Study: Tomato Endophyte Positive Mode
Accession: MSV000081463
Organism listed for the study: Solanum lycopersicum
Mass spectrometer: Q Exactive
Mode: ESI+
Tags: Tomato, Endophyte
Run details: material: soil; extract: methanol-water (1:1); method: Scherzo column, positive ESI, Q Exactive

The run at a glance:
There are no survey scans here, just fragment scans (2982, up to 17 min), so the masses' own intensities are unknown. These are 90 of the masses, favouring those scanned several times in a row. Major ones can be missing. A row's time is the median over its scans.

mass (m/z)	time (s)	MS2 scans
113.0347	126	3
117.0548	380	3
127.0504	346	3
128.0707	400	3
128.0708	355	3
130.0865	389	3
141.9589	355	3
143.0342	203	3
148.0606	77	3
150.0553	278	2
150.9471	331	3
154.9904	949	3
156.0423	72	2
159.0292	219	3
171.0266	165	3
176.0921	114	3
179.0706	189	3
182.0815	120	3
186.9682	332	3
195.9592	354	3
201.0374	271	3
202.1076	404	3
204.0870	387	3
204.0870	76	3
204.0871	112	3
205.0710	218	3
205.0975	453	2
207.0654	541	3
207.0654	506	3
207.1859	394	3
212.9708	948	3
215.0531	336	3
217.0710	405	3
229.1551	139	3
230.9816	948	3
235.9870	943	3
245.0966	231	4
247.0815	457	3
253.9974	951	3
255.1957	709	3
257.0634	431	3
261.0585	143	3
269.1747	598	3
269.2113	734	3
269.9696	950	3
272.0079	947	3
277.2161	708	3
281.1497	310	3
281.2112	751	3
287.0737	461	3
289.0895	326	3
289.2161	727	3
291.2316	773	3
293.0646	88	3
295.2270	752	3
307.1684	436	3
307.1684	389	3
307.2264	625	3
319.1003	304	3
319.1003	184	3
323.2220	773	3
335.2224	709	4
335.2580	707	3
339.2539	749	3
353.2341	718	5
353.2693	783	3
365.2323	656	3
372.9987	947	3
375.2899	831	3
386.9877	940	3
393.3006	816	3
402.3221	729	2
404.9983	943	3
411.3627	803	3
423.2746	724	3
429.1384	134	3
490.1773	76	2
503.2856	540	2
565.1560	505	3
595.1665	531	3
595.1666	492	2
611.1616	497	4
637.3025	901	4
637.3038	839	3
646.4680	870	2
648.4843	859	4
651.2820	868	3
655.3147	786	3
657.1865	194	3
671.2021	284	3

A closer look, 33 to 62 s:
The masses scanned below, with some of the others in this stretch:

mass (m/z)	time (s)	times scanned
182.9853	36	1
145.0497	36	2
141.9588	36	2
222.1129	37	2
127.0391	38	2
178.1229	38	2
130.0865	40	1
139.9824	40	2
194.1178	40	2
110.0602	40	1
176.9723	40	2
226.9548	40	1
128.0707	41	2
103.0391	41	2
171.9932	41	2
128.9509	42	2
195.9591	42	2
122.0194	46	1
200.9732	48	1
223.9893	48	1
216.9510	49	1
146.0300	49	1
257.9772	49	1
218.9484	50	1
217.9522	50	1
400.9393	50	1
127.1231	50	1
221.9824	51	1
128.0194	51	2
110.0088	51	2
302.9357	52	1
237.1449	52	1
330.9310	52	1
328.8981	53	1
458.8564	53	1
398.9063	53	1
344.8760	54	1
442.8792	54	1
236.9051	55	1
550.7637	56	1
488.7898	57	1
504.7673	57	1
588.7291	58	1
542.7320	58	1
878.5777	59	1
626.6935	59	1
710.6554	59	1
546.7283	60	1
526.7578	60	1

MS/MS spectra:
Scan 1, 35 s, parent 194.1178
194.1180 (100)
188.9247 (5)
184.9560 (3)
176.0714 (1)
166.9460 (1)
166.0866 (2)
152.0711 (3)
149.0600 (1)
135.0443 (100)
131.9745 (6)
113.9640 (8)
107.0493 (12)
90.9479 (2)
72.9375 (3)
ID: Composition C11H16NO2+; not identified further. Estimated probability 0.99.
Peak formulas, by exact mass:
- 107.0493 = C7H7O+ (loss of C4H9NO)
- 135.0443 = C8H7O2+ (loss of C3H9N)
- 194.1180 = precursor

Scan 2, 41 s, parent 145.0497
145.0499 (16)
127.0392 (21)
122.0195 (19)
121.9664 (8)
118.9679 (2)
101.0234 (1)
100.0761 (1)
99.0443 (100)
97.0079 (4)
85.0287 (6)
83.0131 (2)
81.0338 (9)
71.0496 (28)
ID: Composition C6H9O4+; not identified further. Estimated probability 1.00.
Peak formulas, by exact mass:
- 71.0496 = C4H7O+ (loss of C2H2O3)
- 81.0338 = C5H5O+ (loss of CH2O2 + H2O)
- 85.0287 = C4H5O2+ (loss of C2H4O2)
- 99.0443 = C5H7O2+ (loss of CH2O2)
- 127.0392 = C6H7O3+ (loss of H2O)
- 145.0499 = precursor

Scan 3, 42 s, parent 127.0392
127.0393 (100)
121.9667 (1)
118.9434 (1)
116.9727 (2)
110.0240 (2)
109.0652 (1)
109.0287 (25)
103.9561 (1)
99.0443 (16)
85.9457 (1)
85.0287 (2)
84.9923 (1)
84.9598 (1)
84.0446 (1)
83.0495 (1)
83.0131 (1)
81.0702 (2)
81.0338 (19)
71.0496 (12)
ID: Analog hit: patulin | O=C1C=C2C(=CCOC2O)O1 | [M+H]+ | delta -27.9949 | -CO. Formula C6H6O3, [M+H]+. The link is tentative.
Peak formulas, by exact mass:
- 71.0496 = C4H7O+ (loss of C2O2)
- 81.0338 = C5H5O+ (loss of CH2O2)
- 83.0131 = C4H3O2+ (loss of C2H4O)
- 83.0495 = C5H7O+ (loss of CO2)
- 85.0287 = C4H5O2+ (loss of C2H2O)
- 99.0443 = C5H7O2+ (loss of CO)
- 109.0287 = C6H5O2+ (loss of H2O)
- 127.0393 = precursor

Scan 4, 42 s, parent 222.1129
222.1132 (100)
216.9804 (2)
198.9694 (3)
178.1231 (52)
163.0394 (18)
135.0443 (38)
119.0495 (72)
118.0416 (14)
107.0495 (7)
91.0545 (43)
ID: Composition C12H16NO3+; not identified further. Estimated probability 1.00.
Peak formulas, by exact mass:
- 91.0545 = C7H7+
- 107.0495 = C7H7O+
- 118.0416 = C8H6O+•
- 119.0495 = C8H7O+
- 135.0443 = C8H7O2+ (loss of C4H9NO)
- 163.0394 = C9H7O3+ (loss of C3H9N)
- 178.1231 = C11H16NO+ (loss of CO2)
- 222.1132 = precursor

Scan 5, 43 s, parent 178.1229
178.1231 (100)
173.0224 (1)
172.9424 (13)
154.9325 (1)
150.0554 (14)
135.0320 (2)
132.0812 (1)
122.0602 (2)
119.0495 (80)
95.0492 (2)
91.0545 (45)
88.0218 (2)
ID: Composition C11H16NO+; not identified further. Estimated probability 1.00.
Peak formulas, by exact mass:
- 91.0545 = C7H7+ (loss of C4H9NO)
- 119.0495 = C8H7O+ (loss of C3H9N)
- 178.1231 = precursor
Chance of each structure for C11H16NO [M]+:
- [(E)-2-(4-hydroxyphenyl)ethenyl]-trimethylazanium, C[N+](C)(C)C=Cc1ccc(O)cc1: 12%
- trimethyl(phenacyl)azanium, C[N+](C)(C)CC(=O)c1ccccc1: 10%
- trimethyl-(4-methylbenzoyl)azanium, Cc1ccc(C(=O)[N+](C)(C)C)cc1: 6%
- (2-formylphenyl)methyl-trimethylazanium, C[N+](C)(C)Cc1ccccc1C=O: 5%
- not listed: 67%

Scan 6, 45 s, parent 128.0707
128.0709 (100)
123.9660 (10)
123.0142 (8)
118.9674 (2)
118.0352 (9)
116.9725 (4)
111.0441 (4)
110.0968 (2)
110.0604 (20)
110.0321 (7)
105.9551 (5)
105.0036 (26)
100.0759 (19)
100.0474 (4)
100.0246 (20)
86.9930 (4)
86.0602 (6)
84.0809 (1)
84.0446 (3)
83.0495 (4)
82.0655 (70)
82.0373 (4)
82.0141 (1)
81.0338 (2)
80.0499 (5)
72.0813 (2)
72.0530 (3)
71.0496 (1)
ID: Composition C6H10NO2+; not identified further. Estimated probability 0.97.
Peak formulas, by exact mass:
- 80.0499 = C5H6N+ (loss of CH4O2)
- 82.0655 = C5H8N+ (loss of CH2O2)
- 83.0495 = C5H7O+ (loss of CH3NO)
- 86.0602 = C4H8NO+ (loss of C2H2O)
- 100.0759 = C5H10NO+ (loss of CO)
- 110.0604 = C6H8NO+ (loss of H2O)
- 111.0441 = C6H7O2+ (loss of NH3)
- 128.0709 = precursor

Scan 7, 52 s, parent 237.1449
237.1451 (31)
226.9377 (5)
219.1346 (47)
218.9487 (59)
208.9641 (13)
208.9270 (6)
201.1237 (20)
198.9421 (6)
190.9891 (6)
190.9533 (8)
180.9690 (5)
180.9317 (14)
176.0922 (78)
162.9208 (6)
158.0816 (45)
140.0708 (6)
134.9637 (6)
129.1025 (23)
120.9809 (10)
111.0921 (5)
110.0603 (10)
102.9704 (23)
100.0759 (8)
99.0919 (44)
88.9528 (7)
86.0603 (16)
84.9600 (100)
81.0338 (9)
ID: Ion C9H21N2O5+, likely [M+H]+ of C9H20N2O5; structure open. This scan alone may not settle the call. Estimated probability 0.92.
Peak formulas, by exact mass:
- 81.0338 = C5H5O+
- 86.0603 = C4H8NO+
- 99.0919 = C5H11N2+
- 100.0759 = C5H10NO+
- 110.0603 = C6H8NO+
- 111.0921 = C6H11N2+
- 129.1025 = C6H13N2O+
- 140.0708 = C7H10NO2+
- 158.0816 = C7H12NO3+
- 176.0922 = C7H14NO4+ (loss of C2H7NO)
- 201.1237 = C9H17N2O3+ (loss of 2 H2O)
- 219.1346 = C9H19N2O4+ (loss of H2O)
- 237.1451 = precursor

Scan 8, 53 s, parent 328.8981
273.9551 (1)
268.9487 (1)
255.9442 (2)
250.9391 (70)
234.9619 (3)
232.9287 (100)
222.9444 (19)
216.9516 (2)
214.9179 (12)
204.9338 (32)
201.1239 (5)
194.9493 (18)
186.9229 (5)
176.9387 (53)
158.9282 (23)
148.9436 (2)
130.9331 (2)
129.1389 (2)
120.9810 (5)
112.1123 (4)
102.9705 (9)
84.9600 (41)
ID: Reads as inorganic or metal-containing ion. Estimated probability 0.80.

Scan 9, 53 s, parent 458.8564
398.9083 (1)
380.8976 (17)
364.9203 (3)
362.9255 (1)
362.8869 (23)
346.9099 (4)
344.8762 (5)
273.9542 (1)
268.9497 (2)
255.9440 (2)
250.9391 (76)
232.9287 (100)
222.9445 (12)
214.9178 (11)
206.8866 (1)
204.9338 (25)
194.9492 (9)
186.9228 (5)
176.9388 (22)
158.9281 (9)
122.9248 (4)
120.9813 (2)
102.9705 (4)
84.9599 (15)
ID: Reads as inorganic or metal-containing ion. Estimated probability 0.80.

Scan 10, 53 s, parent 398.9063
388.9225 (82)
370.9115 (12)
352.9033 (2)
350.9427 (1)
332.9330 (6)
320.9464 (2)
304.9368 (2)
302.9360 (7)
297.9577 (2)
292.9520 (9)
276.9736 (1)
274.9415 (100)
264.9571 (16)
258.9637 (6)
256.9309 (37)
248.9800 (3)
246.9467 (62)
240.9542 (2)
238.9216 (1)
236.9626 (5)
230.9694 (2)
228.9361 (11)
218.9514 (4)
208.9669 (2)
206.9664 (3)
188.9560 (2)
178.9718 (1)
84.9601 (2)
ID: Reads as inorganic or metal-containing ion. Estimated probability 0.80.

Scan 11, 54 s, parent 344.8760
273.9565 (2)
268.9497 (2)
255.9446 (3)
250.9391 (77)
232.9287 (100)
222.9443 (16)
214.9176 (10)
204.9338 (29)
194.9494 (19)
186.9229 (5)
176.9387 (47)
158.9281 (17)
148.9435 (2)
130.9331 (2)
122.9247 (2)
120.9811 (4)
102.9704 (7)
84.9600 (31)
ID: Reads as inorganic or metal-containing ion. Estimated probability 0.80.

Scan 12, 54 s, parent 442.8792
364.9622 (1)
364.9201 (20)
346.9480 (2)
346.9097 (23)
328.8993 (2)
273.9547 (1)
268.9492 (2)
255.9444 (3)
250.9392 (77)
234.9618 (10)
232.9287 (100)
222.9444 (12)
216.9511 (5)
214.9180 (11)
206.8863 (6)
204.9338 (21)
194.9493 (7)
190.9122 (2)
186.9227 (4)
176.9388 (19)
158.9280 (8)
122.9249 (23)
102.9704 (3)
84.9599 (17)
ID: Reads as inorganic or metal-containing ion. Estimated probability 0.80.

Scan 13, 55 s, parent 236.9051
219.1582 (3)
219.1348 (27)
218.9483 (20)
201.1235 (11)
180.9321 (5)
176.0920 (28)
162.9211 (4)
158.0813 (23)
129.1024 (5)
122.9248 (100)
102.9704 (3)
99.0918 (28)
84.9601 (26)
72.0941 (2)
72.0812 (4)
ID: Reads as inorganic or metal-containing ion. This scan alone may not settle the call. Estimated probability 0.78.

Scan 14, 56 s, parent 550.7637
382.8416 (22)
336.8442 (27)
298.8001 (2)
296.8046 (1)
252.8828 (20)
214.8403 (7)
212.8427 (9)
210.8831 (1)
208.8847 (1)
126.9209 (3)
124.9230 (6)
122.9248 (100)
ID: Reads as inorganic or metal-containing ion. Estimated probability 0.80.

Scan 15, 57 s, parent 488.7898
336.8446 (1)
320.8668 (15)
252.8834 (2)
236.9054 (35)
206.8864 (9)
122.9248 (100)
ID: Reads as inorganic or metal-containing ion. Estimated probability 0.80.

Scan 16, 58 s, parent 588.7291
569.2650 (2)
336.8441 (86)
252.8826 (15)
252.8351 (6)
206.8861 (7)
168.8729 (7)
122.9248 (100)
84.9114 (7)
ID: Reads as inorganic or metal-containing ion. Estimated probability 0.80.

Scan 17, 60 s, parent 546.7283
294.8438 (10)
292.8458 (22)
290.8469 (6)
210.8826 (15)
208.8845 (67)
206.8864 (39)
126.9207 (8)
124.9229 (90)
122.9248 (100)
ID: Reads as inorganic or metal-containing ion. Estimated probability 0.80.

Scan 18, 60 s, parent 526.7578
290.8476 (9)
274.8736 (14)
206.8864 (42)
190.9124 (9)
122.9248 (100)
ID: Reads as inorganic or metal-containing ion. Estimated probability 0.80.

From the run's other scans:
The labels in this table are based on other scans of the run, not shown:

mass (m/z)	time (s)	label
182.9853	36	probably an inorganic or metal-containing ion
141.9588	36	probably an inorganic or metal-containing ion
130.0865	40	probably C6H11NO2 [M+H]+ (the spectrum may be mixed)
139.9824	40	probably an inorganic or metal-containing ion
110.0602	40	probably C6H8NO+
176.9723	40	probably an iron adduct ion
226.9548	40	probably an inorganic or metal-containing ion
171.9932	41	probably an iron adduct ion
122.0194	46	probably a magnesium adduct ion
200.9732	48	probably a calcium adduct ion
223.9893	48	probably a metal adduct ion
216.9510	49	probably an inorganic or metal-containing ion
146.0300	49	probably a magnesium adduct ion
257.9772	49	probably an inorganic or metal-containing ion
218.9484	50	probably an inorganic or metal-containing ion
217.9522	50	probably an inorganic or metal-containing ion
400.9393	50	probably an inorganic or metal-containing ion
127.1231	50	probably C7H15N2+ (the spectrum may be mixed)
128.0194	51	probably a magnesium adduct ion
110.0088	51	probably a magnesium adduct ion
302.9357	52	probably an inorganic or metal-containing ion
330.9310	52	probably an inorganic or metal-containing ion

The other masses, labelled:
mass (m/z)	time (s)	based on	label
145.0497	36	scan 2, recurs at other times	C6H9O4+ (perhaps background, or a peak's tail)
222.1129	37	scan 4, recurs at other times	C12H16NO3+ (perhaps background, or a peak's tail)
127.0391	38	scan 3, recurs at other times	probably C6H6O3 [M+H]+ (perhaps background, or a peak's tail)
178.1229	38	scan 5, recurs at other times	C11H16NO+ (perhaps background, or a peak's tail)
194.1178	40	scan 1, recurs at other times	C11H16NO2+ (perhaps background, or a peak's tail)
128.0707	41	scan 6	C6H10NO2+
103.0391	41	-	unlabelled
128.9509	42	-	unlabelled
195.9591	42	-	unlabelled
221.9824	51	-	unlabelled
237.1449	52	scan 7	probably C9H20N2O5 [M+H]+
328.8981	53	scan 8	probably an inorganic or metal-containing ion
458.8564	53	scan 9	probably an inorganic or metal-containing ion
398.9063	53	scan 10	probably an inorganic or metal-containing ion
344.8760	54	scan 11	probably an inorganic or metal-containing ion
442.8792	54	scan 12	probably an inorganic or metal-containing ion
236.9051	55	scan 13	probably an inorganic or metal-containing ion
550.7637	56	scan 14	probably an inorganic or metal-containing ion
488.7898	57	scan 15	probably an inorganic or metal-containing ion
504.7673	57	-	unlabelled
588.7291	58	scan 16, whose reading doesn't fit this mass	unlabelled
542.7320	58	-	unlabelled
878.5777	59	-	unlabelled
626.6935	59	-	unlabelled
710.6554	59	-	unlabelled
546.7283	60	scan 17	probably an inorganic or metal-containing ion
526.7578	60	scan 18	probably an inorganic or metal-containing ion